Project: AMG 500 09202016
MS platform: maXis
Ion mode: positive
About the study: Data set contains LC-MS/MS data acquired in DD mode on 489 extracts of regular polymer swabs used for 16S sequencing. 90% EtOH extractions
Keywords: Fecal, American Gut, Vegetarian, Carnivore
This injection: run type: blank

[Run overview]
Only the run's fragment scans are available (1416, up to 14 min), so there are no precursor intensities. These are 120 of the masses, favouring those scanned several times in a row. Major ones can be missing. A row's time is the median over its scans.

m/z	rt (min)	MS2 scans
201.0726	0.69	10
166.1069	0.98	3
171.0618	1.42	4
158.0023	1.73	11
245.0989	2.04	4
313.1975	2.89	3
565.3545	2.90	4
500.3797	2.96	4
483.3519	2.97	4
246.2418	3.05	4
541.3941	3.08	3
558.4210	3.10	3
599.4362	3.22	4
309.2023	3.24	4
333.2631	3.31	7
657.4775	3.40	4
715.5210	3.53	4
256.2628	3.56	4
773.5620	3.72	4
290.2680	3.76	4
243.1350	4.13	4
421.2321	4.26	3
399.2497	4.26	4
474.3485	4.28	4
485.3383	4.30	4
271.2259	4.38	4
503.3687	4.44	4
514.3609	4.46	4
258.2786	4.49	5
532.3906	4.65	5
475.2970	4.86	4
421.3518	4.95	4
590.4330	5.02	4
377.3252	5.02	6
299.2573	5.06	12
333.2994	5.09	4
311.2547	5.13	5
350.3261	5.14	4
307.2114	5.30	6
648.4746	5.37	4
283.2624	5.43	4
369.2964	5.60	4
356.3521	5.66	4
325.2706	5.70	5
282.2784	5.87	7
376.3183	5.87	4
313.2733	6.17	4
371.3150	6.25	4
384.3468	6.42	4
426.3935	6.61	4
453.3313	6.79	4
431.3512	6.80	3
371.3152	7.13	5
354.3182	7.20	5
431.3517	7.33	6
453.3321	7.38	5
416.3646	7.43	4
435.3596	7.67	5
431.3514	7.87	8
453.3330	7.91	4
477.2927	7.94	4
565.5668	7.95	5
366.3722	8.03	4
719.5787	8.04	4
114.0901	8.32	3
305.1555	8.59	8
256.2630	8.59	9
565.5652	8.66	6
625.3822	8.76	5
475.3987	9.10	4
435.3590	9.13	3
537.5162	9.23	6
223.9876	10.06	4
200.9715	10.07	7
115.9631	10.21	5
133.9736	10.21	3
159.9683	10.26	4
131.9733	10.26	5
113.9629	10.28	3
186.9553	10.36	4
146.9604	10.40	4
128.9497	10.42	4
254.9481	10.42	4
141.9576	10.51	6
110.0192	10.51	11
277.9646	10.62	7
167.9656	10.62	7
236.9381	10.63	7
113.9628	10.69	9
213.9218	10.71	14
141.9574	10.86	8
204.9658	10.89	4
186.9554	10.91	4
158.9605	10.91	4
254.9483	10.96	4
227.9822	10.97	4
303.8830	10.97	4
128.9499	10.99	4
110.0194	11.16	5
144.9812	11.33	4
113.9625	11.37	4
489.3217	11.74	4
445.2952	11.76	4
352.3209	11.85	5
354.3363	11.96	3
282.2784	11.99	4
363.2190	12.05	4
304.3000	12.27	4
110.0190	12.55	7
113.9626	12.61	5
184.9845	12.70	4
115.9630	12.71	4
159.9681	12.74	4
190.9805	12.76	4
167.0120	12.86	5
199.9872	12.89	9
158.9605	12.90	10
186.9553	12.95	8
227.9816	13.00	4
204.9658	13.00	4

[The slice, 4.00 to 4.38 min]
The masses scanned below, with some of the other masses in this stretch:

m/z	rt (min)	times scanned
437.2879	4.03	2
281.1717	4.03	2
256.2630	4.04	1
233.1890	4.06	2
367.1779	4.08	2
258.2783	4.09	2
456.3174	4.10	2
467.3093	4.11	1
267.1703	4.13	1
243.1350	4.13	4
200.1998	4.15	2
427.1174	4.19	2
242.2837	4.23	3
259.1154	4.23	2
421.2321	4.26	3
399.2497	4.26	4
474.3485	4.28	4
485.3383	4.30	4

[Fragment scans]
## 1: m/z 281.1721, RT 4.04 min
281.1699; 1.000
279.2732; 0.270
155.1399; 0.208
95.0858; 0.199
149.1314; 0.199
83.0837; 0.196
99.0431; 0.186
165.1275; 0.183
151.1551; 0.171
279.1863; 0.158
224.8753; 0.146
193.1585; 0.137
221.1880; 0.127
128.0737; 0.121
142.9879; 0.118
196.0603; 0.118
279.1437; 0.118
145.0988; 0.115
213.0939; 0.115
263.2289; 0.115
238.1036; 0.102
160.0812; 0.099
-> Tentative composition C14H26NaO4+. This ion alone may not settle the call.

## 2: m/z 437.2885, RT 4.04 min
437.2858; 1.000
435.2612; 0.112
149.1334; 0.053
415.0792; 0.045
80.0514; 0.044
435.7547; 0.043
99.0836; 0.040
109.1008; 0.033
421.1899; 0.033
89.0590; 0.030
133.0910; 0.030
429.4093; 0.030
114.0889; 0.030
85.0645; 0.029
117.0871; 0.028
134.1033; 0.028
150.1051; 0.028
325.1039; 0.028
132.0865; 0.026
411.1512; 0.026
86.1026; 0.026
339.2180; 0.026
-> By mass alone: 109.1008 C8H13+, 89.0590 C4H9O2+. Often a marker: 89.0590 (polyethylene glycol unit); isomers are possible. No confident formula. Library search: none.

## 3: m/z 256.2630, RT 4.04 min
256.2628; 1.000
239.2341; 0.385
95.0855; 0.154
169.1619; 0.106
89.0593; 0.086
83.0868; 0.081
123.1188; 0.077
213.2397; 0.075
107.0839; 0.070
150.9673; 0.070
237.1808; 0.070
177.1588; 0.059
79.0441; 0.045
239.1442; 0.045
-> Tentative composition C16H34NO+. This ion alone may not settle the call.

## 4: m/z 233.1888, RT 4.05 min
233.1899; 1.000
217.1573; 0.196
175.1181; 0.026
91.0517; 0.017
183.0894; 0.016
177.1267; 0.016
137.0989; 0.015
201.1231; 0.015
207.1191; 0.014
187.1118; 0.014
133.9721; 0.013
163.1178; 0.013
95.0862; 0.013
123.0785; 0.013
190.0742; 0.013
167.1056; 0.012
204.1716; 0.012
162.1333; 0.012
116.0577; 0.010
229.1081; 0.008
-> Ion C16H25O+, likely [M+H]+ of C16H24O; structure open. This scan alone may not settle the call. (p = 0.72).
Fragment ions:
  95.0862 = C7H11+
  177.1267 = C12H17O+ (C4H8 lost)
  217.1573 = C15H21O+ (CH4 lost)
  233.1899 = precursor

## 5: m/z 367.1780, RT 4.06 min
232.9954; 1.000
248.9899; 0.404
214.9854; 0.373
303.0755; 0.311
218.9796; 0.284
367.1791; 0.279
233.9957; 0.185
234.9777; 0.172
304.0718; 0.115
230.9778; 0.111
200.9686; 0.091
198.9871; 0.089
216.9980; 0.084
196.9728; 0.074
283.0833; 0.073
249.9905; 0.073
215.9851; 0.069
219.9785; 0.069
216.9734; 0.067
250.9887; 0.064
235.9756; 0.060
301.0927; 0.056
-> Likely iron adduct ion: FeC15H35O6+. (p = 0.82)

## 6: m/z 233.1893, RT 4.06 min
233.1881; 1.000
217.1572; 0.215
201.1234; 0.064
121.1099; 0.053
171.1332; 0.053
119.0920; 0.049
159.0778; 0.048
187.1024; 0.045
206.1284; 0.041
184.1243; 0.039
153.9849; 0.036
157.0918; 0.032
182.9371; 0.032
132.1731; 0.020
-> Composition C16H25O+; not identified further. This scan alone may not settle the call.

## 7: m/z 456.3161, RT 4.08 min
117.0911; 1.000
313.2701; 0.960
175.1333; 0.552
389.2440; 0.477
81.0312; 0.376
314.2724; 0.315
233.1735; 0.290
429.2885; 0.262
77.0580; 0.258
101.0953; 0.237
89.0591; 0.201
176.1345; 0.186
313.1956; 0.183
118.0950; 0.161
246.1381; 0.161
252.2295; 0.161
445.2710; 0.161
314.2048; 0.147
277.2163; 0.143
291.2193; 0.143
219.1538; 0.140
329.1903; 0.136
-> By mass alone: 117.0911 C6H13O2+, 89.0591 C4H9O2+. Often a marker: 89.0591 (polyethylene glycol unit); isomers are possible. No confident formula. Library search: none.

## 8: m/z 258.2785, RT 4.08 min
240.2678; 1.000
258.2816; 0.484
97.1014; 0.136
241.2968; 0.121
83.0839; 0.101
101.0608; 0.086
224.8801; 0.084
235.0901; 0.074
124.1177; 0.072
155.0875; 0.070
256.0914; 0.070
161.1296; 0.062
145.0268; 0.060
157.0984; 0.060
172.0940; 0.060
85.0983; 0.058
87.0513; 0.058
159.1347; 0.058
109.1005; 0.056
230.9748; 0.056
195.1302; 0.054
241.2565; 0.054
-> Ion C16H36NO+, likely [M+H]+ of C16H35NO; structure open. (p = 0.92).
Fragment ions:
  97.1014 = C7H13+
  109.1005 = C8H13+
  240.2678 = C16H34N+ (H2O lost)
  258.2816 = precursor
Candidates for C16H35NO [M+H]+, with the chance of each:
  1-aminohexadecan-2-ol, CCCCCCCCCCCCCCC(O)CN 20%
  other 80%

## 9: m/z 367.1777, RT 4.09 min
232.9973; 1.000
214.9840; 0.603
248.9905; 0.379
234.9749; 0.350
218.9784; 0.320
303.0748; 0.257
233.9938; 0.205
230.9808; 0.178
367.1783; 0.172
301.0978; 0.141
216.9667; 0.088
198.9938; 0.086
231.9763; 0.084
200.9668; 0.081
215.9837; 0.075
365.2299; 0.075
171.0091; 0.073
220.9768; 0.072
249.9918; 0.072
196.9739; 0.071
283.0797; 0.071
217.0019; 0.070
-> Likely iron adduct ion: FeC15H35O6+. (p = 0.82)

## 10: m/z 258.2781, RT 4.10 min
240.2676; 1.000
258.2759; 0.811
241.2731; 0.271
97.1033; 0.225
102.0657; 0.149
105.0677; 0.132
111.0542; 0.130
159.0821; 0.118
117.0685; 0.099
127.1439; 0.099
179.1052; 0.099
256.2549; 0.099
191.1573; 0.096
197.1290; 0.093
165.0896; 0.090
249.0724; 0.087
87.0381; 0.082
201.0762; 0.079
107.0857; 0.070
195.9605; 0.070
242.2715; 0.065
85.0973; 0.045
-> Precursor loses H2O to 240.2676. Tentative formulas, best first: C16H36NO+, score 0.34. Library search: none.

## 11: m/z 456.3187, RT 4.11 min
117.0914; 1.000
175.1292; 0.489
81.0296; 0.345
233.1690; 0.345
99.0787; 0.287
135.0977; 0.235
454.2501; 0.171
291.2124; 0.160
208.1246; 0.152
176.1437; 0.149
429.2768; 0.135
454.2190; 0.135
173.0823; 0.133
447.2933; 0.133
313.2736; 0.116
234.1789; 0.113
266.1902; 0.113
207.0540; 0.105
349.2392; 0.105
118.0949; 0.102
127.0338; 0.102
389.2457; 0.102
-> By mass alone: 117.0914 C6H13O2+. No confident formula. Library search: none.

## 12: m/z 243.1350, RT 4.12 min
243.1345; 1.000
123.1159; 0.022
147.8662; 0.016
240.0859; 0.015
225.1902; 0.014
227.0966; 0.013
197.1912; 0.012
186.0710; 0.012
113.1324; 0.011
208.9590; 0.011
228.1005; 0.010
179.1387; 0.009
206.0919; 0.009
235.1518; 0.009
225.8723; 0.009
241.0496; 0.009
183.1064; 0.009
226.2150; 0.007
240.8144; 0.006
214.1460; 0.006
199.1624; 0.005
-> By mass alone: 123.1159 C9H15+, 113.1324 C8H17+. No confident formula. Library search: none.

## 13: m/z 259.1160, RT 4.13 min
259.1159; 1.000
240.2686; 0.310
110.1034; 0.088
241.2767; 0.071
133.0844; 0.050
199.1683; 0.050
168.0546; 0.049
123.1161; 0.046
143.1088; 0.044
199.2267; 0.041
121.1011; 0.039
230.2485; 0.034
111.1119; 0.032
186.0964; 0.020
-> By mass alone: 123.1161 C9H15+, 121.1011 C9H13+. No confident formula. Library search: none.

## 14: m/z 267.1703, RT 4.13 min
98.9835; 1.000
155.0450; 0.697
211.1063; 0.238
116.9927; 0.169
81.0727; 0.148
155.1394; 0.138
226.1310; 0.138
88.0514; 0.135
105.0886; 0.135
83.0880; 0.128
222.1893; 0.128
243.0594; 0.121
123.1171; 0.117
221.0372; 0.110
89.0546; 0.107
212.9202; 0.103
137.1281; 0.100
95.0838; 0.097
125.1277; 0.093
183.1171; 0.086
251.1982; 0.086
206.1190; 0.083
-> Tentative composition C12H28O4P+. This scan alone may not settle the call. Some main peaks are unassigned, so the spectrum may be mixed.

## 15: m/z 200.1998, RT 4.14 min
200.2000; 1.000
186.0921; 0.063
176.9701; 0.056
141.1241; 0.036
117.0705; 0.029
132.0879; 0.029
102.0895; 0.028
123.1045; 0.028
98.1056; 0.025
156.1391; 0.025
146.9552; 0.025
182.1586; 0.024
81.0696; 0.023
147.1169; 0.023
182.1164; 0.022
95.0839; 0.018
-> Tentative composition C12H26NO+. This scan alone may not settle the call.

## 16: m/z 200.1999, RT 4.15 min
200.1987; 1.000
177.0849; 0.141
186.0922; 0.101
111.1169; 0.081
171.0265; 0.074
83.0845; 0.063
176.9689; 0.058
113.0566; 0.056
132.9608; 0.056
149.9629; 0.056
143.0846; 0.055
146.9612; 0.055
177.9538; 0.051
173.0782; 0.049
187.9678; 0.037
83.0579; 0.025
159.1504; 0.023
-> By mass alone: 111.1169 C8H15+, 83.0845 C6H11+. No confident formula. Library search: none.

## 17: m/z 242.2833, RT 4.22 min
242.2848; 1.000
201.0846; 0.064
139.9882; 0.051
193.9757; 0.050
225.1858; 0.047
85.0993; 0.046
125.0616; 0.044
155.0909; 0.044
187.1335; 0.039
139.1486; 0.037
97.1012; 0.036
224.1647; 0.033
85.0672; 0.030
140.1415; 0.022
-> Composition C16H36N+; not identified further. This scan alone may not settle the call.

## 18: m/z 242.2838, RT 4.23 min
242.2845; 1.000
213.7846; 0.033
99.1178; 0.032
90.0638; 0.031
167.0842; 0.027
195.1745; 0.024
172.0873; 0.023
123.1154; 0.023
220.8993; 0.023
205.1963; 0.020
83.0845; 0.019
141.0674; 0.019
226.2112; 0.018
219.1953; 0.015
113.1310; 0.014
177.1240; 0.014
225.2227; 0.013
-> Composition C16H36N+; not identified further.

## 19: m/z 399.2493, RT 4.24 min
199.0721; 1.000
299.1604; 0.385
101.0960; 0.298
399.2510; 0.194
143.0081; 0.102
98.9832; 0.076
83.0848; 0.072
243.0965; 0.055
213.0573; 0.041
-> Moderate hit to Tri(butoxyethyl)phosphate, C(CCC)OCCOP(=O)(OCCOCCCC)OCCOCCCC; C18H39O7P as [M+H]+. The formula is firmer than the structure. Compound class: Organic acids and derivatives / Organic phosphoric acids and derivatives.
Fragment ions:
  83.0848 = C6H11+
  98.9832 = H4O4P+
  101.0960 = C6H13O+
  199.0721 = C6H16O5P+
  299.1604 = C12H28O6P+
  399.2510 = precursor

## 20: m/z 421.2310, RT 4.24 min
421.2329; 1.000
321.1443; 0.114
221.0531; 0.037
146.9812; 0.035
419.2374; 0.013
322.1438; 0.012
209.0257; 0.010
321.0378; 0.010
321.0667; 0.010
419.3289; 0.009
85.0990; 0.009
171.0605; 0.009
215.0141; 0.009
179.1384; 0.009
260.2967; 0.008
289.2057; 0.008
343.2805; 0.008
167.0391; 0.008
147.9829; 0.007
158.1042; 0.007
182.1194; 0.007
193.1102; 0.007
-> Comes out with scan 19, and together they fit one molecule, C18H39O7P, as [M+H]+ there and [M+Na]+ here. [M+Na]+ of C18H39O7P; best candidate, uncertain: Tri(butoxyethyl)phosphate, CCCCOCCOP(=O)(OCCOCCCC)OCCOCCCC. (p = 0.61). Likely class: Organic phosphoric acids and derivatives.
Fragment ions:
  146.9812 = C2H5NaO4P+
  321.1443 = C12H27NaO6P+
  421.2329 = precursor
Candidates for C18H39O7P [M+Na]+, with the chance of each:
  Tri(butoxyethyl)phosphate, CCCCOCCOP(=O)(OCCOCCCC)OCCOCCCC 68%
  other 32%

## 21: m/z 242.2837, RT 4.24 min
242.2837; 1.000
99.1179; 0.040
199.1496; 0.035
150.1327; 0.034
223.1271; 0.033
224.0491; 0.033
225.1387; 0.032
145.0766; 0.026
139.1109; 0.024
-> Composition C16H36N+; not identified further.

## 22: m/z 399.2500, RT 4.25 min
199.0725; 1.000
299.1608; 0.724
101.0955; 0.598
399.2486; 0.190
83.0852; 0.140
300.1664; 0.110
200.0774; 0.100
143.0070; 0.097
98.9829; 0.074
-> Formula C18H39O7P, ion [M+H]+. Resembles Tri(butoxyethyl)phosphate (CCCCOCCOP(=O)(OCCOCCCC)OCCOCCCC) but not peak for peak; possibly an isomer. Compound class: Organic phosphoric acids and derivatives.
Fragment ions:
  83.0852 = C6H11+
  101.0955 = C6H13O+
  199.0725 = C6H16O5P+
  299.1608 = C12H28O6P+
  399.2486 = precursor

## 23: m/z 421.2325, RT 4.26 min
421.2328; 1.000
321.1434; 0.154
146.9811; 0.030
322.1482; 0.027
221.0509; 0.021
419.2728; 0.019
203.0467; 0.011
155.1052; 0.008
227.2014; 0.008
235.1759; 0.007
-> Appears at about the same time as scan 19, and together they fit one molecule, C18H39O7P, as [M+H]+ there and [M+Na]+ here. That would make the ion C18H39NaO7P+.
Fragment ions:
  146.9811 = C2H5NaO4P+
  227.2014 = C14H27O2+
  321.1434 = C12H27NaO6P+
  421.2328 = precursor
Candidates for C18H39O7P [M+Na]+, with the chance of each:
  Tri(butoxyethyl)phosphate, CCCCOCCOP(=O)(OCCOCCCC)OCCOCCCC 16%
  other 84%

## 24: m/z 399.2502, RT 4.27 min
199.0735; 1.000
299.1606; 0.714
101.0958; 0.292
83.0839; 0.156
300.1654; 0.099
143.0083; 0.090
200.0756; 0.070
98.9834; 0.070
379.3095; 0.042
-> [M+H]+ of C18H39O7P; best candidate, uncertain: Tri(butoxyethyl)phosphate, CCCCOCCOP(=O)(OCCOCCCC)OCCOCCCC. (p = 0.54). Likely class: Organic phosphoric acids and derivatives. This scan alone may not settle the call.
Fragment ions:
  98.9834 = H4O4P+
  101.0958 = C6H13O+
  199.0735 = C6H16O5P+
  299.1606 = C12H28O6P+
Candidates for C18H39O7P [M+H]+, with the chance of each:
  Tri(butoxyethyl)phosphate, CCCCOCCOP(=O)(OCCOCCCC)OCCOCCCC 58%
  other 42%

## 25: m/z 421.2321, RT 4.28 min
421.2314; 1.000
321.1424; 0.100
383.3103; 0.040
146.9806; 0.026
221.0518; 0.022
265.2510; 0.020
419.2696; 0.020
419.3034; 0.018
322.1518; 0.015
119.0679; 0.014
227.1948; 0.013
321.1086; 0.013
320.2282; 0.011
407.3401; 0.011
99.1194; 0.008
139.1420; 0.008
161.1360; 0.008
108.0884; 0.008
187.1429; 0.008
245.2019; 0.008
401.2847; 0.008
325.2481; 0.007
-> Comes out with scan 19, and together they fit one molecule, C18H39O7P, as [M+H]+ there and [M+Na]+ here. [M+Na]+ of C18H39O7P; best candidate, uncertain: Tri(butoxyethyl)phosphate, CCCCOCCOP(=O)(OCCOCCCC)OCCOCCCC. (p = 0.59). Likely class: Organic phosphoric acids and derivatives.
Fragment ions:
  146.9806 = C2H5NaO4P+
  265.2510 = C16H34NaO+
  321.1086 = C11H23NaO7P+
  321.1424 = C12H27NaO6P+
  325.2481 = C16H38O4P+ (C2HNaO3 lost)
  421.2314 = precursor
Candidates for C18H39O7P [M+Na]+, with the chance of each:
  Tri(butoxyethyl)phosphate, CCCCOCCOP(=O)(OCCOCCCC)OCCOCCCC 67%
  tris(5-methoxypentyl) phosphate, COCCCCCOP(=O)(OCCCCCOC)OCCCCCOC 3%
  other 30%

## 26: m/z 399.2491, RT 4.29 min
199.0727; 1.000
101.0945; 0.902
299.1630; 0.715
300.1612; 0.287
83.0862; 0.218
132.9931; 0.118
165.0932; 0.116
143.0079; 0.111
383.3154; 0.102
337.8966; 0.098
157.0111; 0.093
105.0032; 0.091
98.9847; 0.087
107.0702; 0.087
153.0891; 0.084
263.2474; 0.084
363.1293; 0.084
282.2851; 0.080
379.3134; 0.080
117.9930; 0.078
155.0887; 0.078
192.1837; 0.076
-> By mass alone: 107.0702 C4H11O3+, 83.0862 C6H11+. No confident formula. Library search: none.

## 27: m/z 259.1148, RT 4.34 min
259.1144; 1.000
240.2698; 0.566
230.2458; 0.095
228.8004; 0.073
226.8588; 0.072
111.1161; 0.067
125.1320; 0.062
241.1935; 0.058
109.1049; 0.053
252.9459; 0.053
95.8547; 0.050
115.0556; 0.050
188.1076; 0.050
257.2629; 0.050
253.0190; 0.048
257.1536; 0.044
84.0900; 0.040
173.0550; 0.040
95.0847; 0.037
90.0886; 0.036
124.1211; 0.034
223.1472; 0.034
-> By mass alone: 95.0847 C7H11+. No confident formula. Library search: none.

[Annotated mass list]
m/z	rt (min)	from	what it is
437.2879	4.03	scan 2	unknown
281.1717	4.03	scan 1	tentatively C14H26NaO4+
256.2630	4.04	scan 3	tentatively C16H34NO+
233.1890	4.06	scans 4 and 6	probably C16H24O [M+H]+
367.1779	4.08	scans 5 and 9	probably an iron adduct ion
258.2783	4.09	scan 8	probably C16H35NO [M+H]+
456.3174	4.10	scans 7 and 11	unknown
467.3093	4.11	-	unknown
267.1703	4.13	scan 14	tentatively C12H28O4P+ (the spectrum may be mixed)
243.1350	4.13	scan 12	unknown
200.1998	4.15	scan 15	tentatively C12H26NO+
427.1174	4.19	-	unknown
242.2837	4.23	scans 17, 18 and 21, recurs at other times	probably C16H36N+ (perhaps background, or a peak's tail)
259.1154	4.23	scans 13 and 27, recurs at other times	unknown (perhaps background, or a peak's tail)
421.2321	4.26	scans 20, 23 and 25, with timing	probably [M+Na]+ of the molecule that gives 399.2497 (tentatively Tri(butoxyethyl)phosphate or an isomer), usually a lab contaminant
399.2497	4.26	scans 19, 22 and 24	tentatively Tri(butoxyethyl)phosphate or an isomer, C18H39O7P [M+H]+, usually a lab contaminant
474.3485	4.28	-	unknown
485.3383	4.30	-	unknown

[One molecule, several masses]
- At 4.26 min, 2 masses probably come from one molecule, tentatively Tri(butoxyethyl)phosphate or an isomer (C18H39O7P), usually a lab contaminant: 399.2497 [M+H]+ and 421.2321 [M+Na]+.